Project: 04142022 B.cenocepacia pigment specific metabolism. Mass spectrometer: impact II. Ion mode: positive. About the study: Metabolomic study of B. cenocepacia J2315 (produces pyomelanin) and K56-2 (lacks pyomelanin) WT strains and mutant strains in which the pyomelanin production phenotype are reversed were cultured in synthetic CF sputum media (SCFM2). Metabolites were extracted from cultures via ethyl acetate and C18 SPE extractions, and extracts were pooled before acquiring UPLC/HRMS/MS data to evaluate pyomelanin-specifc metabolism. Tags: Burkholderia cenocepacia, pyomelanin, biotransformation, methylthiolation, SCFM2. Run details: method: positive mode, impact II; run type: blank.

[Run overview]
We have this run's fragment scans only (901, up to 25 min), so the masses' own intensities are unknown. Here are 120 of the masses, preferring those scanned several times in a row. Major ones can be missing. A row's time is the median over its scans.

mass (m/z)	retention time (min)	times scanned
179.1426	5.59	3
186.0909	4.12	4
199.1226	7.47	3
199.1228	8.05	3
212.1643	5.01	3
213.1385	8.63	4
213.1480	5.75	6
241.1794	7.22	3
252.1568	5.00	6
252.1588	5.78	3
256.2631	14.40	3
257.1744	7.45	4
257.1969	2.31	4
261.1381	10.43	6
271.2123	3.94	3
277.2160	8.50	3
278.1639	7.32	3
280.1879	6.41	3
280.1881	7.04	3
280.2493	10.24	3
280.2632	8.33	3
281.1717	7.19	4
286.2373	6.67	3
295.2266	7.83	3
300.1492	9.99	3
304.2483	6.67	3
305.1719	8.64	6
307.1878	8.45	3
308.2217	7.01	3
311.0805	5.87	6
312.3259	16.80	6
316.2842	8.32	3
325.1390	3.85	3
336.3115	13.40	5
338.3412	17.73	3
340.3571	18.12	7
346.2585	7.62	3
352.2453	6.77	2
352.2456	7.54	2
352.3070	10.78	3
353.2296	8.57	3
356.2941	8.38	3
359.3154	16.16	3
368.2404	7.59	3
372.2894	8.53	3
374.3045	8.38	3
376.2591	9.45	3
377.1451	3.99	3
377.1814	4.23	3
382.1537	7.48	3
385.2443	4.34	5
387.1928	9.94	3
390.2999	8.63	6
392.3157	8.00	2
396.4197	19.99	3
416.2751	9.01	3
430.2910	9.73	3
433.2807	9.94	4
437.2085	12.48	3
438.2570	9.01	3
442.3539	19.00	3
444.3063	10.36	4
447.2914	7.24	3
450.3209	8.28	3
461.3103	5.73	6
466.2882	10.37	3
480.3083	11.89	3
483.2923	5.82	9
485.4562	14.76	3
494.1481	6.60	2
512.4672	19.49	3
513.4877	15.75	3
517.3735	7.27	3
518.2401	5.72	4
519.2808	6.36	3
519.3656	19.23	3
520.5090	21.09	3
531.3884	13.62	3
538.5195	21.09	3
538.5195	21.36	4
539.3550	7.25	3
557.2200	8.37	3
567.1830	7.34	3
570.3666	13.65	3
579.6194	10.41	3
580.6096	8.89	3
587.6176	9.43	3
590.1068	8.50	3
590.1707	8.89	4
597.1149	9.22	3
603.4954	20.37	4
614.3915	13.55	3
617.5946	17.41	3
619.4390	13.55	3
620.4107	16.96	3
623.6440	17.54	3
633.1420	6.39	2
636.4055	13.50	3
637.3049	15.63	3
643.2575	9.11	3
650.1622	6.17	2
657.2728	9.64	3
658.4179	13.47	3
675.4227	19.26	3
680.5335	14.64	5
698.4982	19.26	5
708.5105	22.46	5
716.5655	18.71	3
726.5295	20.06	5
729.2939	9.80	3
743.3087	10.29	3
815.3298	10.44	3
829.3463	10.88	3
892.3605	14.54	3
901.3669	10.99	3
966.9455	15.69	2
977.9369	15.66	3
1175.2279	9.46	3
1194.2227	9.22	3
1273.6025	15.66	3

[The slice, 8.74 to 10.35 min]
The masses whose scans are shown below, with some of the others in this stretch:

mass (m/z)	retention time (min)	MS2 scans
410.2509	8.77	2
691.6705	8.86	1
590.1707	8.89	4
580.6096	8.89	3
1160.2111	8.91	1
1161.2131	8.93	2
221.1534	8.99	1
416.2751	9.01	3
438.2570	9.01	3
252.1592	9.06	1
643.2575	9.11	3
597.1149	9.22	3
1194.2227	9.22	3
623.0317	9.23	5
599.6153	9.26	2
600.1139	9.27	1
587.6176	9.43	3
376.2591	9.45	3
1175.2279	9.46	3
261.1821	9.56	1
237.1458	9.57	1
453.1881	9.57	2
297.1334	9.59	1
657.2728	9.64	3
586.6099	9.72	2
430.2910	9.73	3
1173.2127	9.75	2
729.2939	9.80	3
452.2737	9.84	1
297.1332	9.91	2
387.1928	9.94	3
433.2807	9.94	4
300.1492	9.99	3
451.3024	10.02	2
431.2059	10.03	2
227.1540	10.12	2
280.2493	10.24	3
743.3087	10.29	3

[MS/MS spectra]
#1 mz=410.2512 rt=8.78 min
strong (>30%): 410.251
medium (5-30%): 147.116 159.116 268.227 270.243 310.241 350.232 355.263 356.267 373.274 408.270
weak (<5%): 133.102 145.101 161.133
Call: Fragments with one fitting formula: 145.101 C11H13+.

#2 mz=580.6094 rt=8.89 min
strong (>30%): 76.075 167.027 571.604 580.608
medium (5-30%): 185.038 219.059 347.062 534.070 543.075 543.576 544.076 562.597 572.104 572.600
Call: Losses from the precursor: H2O to 562.597. Fragments with one fitting formula: 76.075 C3H10NO+.

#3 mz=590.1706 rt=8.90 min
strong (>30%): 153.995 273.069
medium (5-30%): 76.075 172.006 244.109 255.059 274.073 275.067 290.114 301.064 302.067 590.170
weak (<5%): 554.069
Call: Best ion formula, uncertain: C29H28N5O7S+.
Annotated peaks:
  76.075: C3H10NO+
  153.995: C6H4NO2S+
  172.006: C6H6NO3S+
  244.109: C15H16O3+•
  255.059: C8H9N5O5+•
  290.114: C16H18O5+•
  590.170: C29H28N5O7S+ precursor

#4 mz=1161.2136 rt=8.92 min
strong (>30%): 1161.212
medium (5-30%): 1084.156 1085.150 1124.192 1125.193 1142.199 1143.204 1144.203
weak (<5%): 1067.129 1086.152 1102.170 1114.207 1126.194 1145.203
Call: Losses from the precursor: H2O to 1143.204, 2 H2O to 1125.193.

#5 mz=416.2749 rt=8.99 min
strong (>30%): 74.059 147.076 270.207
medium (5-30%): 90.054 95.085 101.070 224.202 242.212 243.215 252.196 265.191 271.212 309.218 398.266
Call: Ion C20H38N3O6+, likely [M+H]+ of C20H37N3O6; structure open. Class: Carboxylic acids and derivatives.
Annotated peaks:
  74.059: C3H8NO+
  90.054: C3H8NO2+
  95.085: C7H11+
  101.070: C4H9N2O+
  147.076: C5H11N2O3+
  242.212: C14H28NO2+
  252.196: C15H26NO2+
  265.191: C15H25N2O2+
  270.207: C15H28NO3+
  309.218: C17H29N2O3+

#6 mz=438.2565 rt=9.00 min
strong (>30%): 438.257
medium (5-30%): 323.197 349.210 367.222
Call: Elutes with scan 5, and the two masses fit one molecule, C20H37N3O6, as [M+H]+ there and [M+Na]+ here. That would make the ion C20H37N3NaO6+.
Annotated peaks:
  323.197: C17H27N2O4+
  349.210: C17H30N2NaO4+ (loss of C3H7NO2)
  367.222: C19H31N2O5+
  438.257: C20H37N3NaO6+ precursor

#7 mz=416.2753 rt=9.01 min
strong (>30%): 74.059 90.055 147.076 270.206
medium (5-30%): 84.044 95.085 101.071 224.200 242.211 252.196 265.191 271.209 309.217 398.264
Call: Ion C20H38N3O6+, likely [M+H]+ of C20H37N3O6; structure open. Class: Carboxylic acids and derivatives.
Annotated peaks:
  74.059: C3H8NO+
  84.044: C4H6NO+
  90.055: C3H8NO2+
  95.085: C7H11+
  101.071: C4H9N2O+
  147.076: C5H11N2O3+
  224.200: C14H26NO+
  242.211: C14H28NO2+
  252.196: C15H26NO2+
  265.191: C15H25N2O2+
  270.206: C15H28NO3+
  309.217: C17H29N2O3+
  398.264: C20H36N3O5+ (loss of H2O)

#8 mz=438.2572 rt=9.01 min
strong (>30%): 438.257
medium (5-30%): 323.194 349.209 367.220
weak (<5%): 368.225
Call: Appears at about the same time as scan 5, and together they fit one molecule, C20H37N3O6, as [M+H]+ there and [M+Na]+ here. That would make the ion C20H37N3NaO6+.
Annotated peaks:
  323.194: C15H28N2NaO4+
  349.209: C17H30N2NaO4+ (loss of C3H7NO2)
  367.220: C17H32N2NaO5+ (loss of C3H5NO)
  438.257: C20H37N3NaO6+ precursor

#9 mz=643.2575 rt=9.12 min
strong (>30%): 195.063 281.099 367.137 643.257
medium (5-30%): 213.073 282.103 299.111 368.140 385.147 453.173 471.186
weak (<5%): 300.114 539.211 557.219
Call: [M+Na]+ of C28H44O15, probably CC(O)CC(=O)OC(C)CC(=O)OC(C)CC(=O)OC(C)CC(=O)OC(C)CC(=O)OC(C)CC(=O)OC(C)CC(=O)O.
Candidates for C28H44O15 [M+Na]+, with the chance of each:
  0.80 CC(O)CC(=O)OC(C)CC(=O)OC(C)CC(=O)OC(C)CC(=O)OC(C)CC(=O)OC(C)CC(=O)OC(C)CC(=O)O
  0.20 other
Annotated peaks:
  195.063: C8H12NaO4+
  213.073: C8H14NaO5+
  281.099: C12H18NaO6+
  299.111: C14H19O7+
  471.186: C22H31O11+
  539.211: C26H35O12+
  557.219: C24H38NaO13+ (loss of C4H6O2)
  643.257: C28H44NaO15+ precursor

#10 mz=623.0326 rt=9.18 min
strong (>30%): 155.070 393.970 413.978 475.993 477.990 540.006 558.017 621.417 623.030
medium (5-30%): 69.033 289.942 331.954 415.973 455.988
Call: Fragments with one fitting formula: 155.070 C8H11O3+.

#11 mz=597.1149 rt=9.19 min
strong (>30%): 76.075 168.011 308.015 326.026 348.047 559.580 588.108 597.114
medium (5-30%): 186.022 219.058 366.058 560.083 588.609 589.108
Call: Formula C18H19F3N8O12 ([M+H]+), rings plus double bonds: 12. No structure assigned.
Annotated peaks:
  76.075: C3H10NO+
  560.083: C18H15F3N8O10+•
  597.114: C18H20F3N8O12+ precursor

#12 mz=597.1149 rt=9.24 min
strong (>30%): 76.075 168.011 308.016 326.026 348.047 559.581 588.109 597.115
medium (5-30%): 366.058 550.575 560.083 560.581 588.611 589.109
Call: Ion C18H20F3N8O12+; neutral C18H19F3N8O12, RDBE 12; structure open.
Annotated peaks:
  76.075: C3H10NO+
  560.083: C18H15F3N8O10+•
  597.115: C18H20F3N8O12+ precursor

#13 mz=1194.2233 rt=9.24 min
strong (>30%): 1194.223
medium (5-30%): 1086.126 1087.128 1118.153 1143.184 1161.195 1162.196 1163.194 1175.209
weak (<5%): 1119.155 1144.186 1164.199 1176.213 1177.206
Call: Losses from the precursor: H2O to 1176.213, CH4O to 1162.196.

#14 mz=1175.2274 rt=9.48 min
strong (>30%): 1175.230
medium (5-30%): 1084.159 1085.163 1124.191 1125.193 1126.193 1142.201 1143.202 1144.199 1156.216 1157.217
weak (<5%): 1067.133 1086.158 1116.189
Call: Losses from the precursor: H2O to 1157.217, CH4O to 1143.202, C3H9NO2 to 1084.159.

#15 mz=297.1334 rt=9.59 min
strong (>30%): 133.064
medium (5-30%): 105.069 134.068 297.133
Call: Ion C15H21O6+, likely [M+H]+ of C15H20O6; structure open.
Annotated peaks:
  105.069: C8H9+
  133.064: C9H9O+
  297.133: C15H21O6+ precursor

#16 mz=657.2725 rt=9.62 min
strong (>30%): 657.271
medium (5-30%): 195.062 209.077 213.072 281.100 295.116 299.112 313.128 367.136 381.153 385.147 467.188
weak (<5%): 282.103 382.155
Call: Ion C29H46NaO15+, likely [M+Na]+ of C29H46O15; structure open. Class: Carboxylic acids and derivatives.
Candidates for C29H46O15 [M+Na]+, with the chance of each:
  0.18 COC(=O)CC(C)OC(=O)CC(C)OC(=O)CC(C)OC(=O)CC(C)OC(=O)CC(C)OC(=O)CC(C)OC(=O)CC(C)O (in silico)
  0.82 other
Annotated peaks:
  195.062: C8H12NaO4+
  209.077: C9H14NaO4+
  213.072: C8H14NaO5+
  281.100: C12H18NaO6+
  295.116: C15H19O6+
  299.112: C14H19O7+
  313.128: C15H21O7+
  367.136: C16H24NaO8+
  381.153: C19H25O8+
  467.188: C21H32NaO10+
  657.271: C29H46NaO15+ precursor

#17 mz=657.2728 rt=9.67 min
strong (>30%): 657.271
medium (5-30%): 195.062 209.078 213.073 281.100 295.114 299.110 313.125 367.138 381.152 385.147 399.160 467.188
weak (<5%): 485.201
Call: Ion C29H46NaO15+, likely [M+Na]+ of C29H46O15; structure open. Class: Carboxylic acids and derivatives.
Candidates for C29H46O15 [M+Na]+, with the chance of each:
  0.18 COC(=O)CC(C)OC(=O)CC(C)OC(=O)CC(C)OC(=O)CC(C)OC(=O)CC(C)OC(=O)CC(C)OC(=O)CC(C)O (in silico)
  0.82 other
Annotated peaks:
  195.062: C8H12NaO4+
  209.078: C9H14NaO4+
  213.073: C8H14NaO5+
  281.100: C12H18NaO6+
  295.114: C13H20NaO6+
  299.110: C12H20NaO7+
  313.125: C13H22NaO7+
  367.138: C18H23O8+
  381.152: C17H26NaO8+
  399.160: C17H28NaO9+
  467.188: C21H32NaO10+
  485.201: C23H33O11+
  657.271: C29H46NaO15+ precursor

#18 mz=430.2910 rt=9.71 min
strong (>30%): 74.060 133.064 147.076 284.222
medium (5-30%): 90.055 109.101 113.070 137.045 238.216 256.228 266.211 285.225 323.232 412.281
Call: Ion C21H40N3O6+, likely [M+H]+ of C21H39N3O6; structure open. Class: Carboxylic acids and derivatives.
Candidates for C21H39N3O6 [M+H]+, with the chance of each:
  0.16 CCCCCCCCCCCC(=O)NC(C(=O)NCC(=O)NC(C)C(=O)O)C(C)O (in silico)
  0.84 other
Annotated peaks:
  74.060: C3H8NO+
  90.055: C3H8NO2+
  109.101: C8H13+
  113.070: C5H9N2O+
  133.064: C9H9O+
  137.045: C4H9O5+
  147.076: C5H11N2O3+
  238.216: C15H28NO+
  266.211: C16H28NO2+
  284.222: C16H30NO3+
  323.232: C18H31N2O3+
  412.281: C21H38N3O5+ (loss of H2O)

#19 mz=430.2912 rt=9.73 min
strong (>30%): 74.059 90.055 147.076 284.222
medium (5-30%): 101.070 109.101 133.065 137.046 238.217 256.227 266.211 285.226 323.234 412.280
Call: Ion C21H40N3O6+, likely [M+H]+ of C21H39N3O6; structure open. Class: Carboxylic acids and derivatives.
Candidates for C21H39N3O6 [M+H]+, with the chance of each:
  0.16 CCCCCCCCCCCC(=O)NC(C(=O)NCC(=O)NC(C)C(=O)O)C(C)O (in silico)
  0.84 other
Annotated peaks:
  74.059: C3H8NO+
  90.055: C3H8NO2+
  101.070: C4H9N2O+
  109.101: C8H13+
  133.065: C9H9O+
  137.046: C7H7NO2+•
  147.076: C5H11N2O3+
  256.227: C15H30NO2+
  266.211: C16H28NO2+
  284.222: C16H30NO3+
  412.280: C21H38N3O5+ (loss of H2O)

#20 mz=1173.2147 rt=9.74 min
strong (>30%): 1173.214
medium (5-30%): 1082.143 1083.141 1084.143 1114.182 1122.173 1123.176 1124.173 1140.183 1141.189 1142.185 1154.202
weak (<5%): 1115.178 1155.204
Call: Losses from the precursor: H2O to 1155.204, CH4O to 1141.189.

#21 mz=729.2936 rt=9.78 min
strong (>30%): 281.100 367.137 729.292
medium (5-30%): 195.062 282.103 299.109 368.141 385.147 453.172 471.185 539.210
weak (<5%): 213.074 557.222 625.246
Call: Ion C32H50NaO17+, likely [M+Na]+ of C32H50O17; structure open. Class: Carboxylic acids and derivatives.
Candidates for C32H50O17 [M+Na]+, with the chance of each:
  0.23 CC(O)CC(=O)OC(C)CC(=O)OC(C)CC(=O)OC(C)CC(=O)OC(C)CC(=O)OC(C)CC(=O)OC(C)CC(=O)OC(C)CC(=O)O (in silico)
  0.77 other
Annotated peaks:
  195.062: C8H12NaO4+
  213.074: C10H13O5+
  281.100: C12H18NaO6+
  299.109: C12H20NaO7+
  453.172: C20H30NaO10+
  471.185: C22H31O11+
  557.222: C26H37O13+
  729.292: C32H50NaO17+ precursor

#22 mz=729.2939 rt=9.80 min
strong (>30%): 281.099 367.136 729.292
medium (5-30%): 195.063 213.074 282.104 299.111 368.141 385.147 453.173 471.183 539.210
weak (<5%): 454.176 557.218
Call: Ion C32H50NaO17+, likely [M+Na]+ of C32H50O17; structure open. Class: Carboxylic acids and derivatives.
Candidates for C32H50O17 [M+Na]+, with the chance of each:
  0.23 CC(O)CC(=O)OC(C)CC(=O)OC(C)CC(=O)OC(C)CC(=O)OC(C)CC(=O)OC(C)CC(=O)OC(C)CC(=O)OC(C)CC(=O)O (in silico)
  0.77 other
Annotated peaks:
  195.063: C8H12NaO4+
  213.074: C8H14NaO5+
  281.099: C12H18NaO6+
  299.111: C14H19O7+
  367.136: C16H24NaO8+
  385.147: C16H26NaO9+
  471.183: C20H32NaO11+
  557.218: C24H38NaO13+
  729.292: C32H50NaO17+ precursor

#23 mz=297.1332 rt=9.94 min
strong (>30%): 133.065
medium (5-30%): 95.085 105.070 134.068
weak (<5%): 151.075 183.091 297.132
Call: Ion C15H21O6+, likely [M+H]+ of C15H20O6; structure open.
Annotated peaks:
  95.085: C7H11+
  105.070: C8H9+
  133.065: C9H9O+
  151.075: C9H11O2+
  297.132: C15H21O6+ precursor

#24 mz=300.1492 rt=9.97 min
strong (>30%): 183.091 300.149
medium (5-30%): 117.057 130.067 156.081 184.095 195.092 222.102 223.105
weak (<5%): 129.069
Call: Ion C20H18N3+, likely [M+H]+ of C20H17N3; structure open. Class: Indoles and derivatives.
Candidates for C20H17N3 [M+H]+, with the chance of each:
  0.22 c1ccc(Cc2cnc(Cc3c[nH]c4ccccc34)cn2)cc1 (in silico)
  0.78 other
Annotated peaks:
  117.057: C8H7N+•
  129.069: C10H9+
  156.081: C11H10N+
  183.091: C12H11N2+
  195.092: C13H11N2+
  222.102: C14H12N3+ (loss of C6H6)
  300.149: C20H18N3+ precursor

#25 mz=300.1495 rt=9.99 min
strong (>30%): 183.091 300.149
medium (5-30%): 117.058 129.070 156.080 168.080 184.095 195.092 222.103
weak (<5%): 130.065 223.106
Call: Ion C20H18N3+, likely [M+H]+ of C20H17N3; structure open. Class: Indoles and derivatives.
Candidates for C20H17N3 [M+H]+, with the chance of each:
  0.22 c1ccc(Cc2cnc(Cc3c[nH]c4ccccc34)cn2)cc1 (in silico)
  0.78 other
Annotated peaks:
  117.058: C8H7N+•
  129.070: C10H9+
  130.065: C9H8N+
  156.080: C11H10N+
  168.080: C12H10N+
  183.091: C12H11N2+
  195.092: C13H11N2+
  222.103: C14H12N3+ (loss of C6H6)
  300.149: C20H18N3+ precursor

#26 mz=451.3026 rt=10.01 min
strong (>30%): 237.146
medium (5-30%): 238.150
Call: Ion formula C24H44NaO6+; adduct and structure open.
Annotated peaks:
  237.146: C12H22NaO3+

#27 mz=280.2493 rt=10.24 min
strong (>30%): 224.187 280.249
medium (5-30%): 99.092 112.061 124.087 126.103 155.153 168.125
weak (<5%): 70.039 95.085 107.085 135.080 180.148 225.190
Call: Ion C15H30N5+, likely [M+H]+ of C15H29N5; structure open.
Annotated peaks:
  95.085: C7H11+
  99.092: C5H11N2+
  107.085: C8H11+
  124.087: C6H10N3+
  126.103: C6H12N3+
  155.153: C9H19N2+
  168.125: C7H14N5+
  180.148: C10H18N3+
  224.187: C11H22N5+ (loss of C4H8)
  280.249: C15H30N5+ precursor

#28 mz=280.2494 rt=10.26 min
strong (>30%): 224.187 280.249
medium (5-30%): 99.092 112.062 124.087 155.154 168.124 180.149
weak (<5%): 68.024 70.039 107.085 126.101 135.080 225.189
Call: Ion C15H30N5+, likely [M+H]+ of C15H29N5; structure open. Class: Organonitrogen compounds.
Annotated peaks:
  99.092: C5H11N2+
  107.085: C8H11+
  124.087: C6H10N3+
  126.101: C6H12N3+
  155.154: C9H19N2+
  168.124: C7H14N5+
  180.149: C10H18N3+
  224.187: C11H22N5+ (loss of C4H8)
  280.249: C15H30N5+ precursor

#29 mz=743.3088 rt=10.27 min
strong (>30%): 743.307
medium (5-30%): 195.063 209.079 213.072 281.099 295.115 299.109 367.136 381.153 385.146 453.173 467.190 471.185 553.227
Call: Ion C33H52NaO17+, likely [M+Na]+ of C33H52O17; structure open. Class: Carboxylic acids and derivatives.
Candidates for C33H52O17 [M+Na]+, with the chance of each:
  0.16 COC(=O)CC(C)OC(=O)CC(C)OC(=O)CC(C)OC(=O)CC(C)OC(=O)CC(C)OC(=O)CC(C)OC(=O)CC(C)OC(=O)CC(C)O (in silico)
  0.84 other
Annotated peaks:
  195.063: C8H12NaO4+
  209.079: C9H14NaO4+
  213.072: C8H14NaO5+
  281.099: C12H18NaO6+
  295.115: C13H20NaO6+
  299.109: C12H20NaO7+
  367.136: C16H24NaO8+
  381.153: C19H25O8+
  385.146: C16H26NaO9+
  467.190: C23H31O10+
  471.185: C22H31O11+
  553.227: C27H37O12+
  743.307: C33H52NaO17+ precursor

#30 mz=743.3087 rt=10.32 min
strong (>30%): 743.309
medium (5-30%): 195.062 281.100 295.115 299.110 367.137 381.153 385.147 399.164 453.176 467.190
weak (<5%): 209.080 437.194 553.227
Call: Ion C33H52NaO17+, likely [M+Na]+ of C33H52O17; structure open.
Candidates for C33H52O17 [M+Na]+, with the chance of each:
  0.16 COC(=O)CC(C)OC(=O)CC(C)OC(=O)CC(C)OC(=O)CC(C)OC(=O)CC(C)OC(=O)CC(C)OC(=O)CC(C)OC(=O)CC(C)O (in silico)
  0.84 other
Annotated peaks:
  195.062: C8H12NaO4+
  209.080: C11H13O4+
  281.100: C12H18NaO6+
  295.115: C13H20NaO6+
  299.110: C12H20NaO7+
  381.153: C19H25O8+
  399.164: C19H27O9+
  467.190: C23H31O10+
  553.227: C27H37O12+
  743.309: C33H52NaO17+ precursor

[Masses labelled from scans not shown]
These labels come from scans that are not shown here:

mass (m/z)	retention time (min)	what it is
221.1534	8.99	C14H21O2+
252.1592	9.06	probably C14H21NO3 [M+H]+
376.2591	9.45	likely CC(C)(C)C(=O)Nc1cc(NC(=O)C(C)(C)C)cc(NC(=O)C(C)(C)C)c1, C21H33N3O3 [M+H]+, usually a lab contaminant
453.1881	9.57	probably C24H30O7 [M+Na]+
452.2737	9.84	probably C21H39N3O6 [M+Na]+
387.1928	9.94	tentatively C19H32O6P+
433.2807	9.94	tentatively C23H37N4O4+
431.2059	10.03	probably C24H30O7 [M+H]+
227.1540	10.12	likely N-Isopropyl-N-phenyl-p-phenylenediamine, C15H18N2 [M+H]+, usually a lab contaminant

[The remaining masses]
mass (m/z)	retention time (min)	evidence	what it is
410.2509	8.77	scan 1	unknown
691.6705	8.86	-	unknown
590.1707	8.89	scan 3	tentatively C29H28N5O7S+
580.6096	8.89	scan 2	unknown
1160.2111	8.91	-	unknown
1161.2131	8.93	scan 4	unknown
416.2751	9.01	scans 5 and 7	probably C20H37N3O6 [M+H]+
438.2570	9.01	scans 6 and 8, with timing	probably [M+Na]+ of the molecule that gives 416.2751 (C20H37N3O6)
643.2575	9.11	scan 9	likely CC(O)CC(=O)OC(C)CC(=O)OC(C)CC(=O)OC(C)CC(=O)OC(C)CC(=O)OC(C)CC(=O)OC(C)CC(=O)O, C28H44O15 [M+Na]+, usually a lab contaminant
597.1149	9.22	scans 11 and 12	probably C18H19F3N8O12 [M+H]+
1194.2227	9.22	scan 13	unknown
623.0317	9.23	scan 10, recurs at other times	unknown (perhaps background, or a peak's tail)
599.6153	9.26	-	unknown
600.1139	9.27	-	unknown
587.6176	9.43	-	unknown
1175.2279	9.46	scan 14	unknown
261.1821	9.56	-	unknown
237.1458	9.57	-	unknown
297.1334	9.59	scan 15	probably C15H20O6 [M+H]+
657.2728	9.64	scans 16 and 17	probably C29H46O15 [M+Na]+
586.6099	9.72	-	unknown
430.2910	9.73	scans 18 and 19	probably C21H39N3O6 [M+H]+
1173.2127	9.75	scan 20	unknown
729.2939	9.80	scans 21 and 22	probably C32H50O17 [M+Na]+
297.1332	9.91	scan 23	probably C15H20O6 [M+H]+
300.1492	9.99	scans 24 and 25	probably C20H17N3 [M+H]+
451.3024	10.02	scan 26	C24H44NaO6+
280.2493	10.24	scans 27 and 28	probably C15H29N5 [M+H]+
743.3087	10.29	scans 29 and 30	probably C33H52O17 [M+Na]+

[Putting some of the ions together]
- At 9.01 min, 2 masses probably come from one molecule, C20H37N3O6: 416.2751 [M+H]+ and 438.2570 [M+Na]+.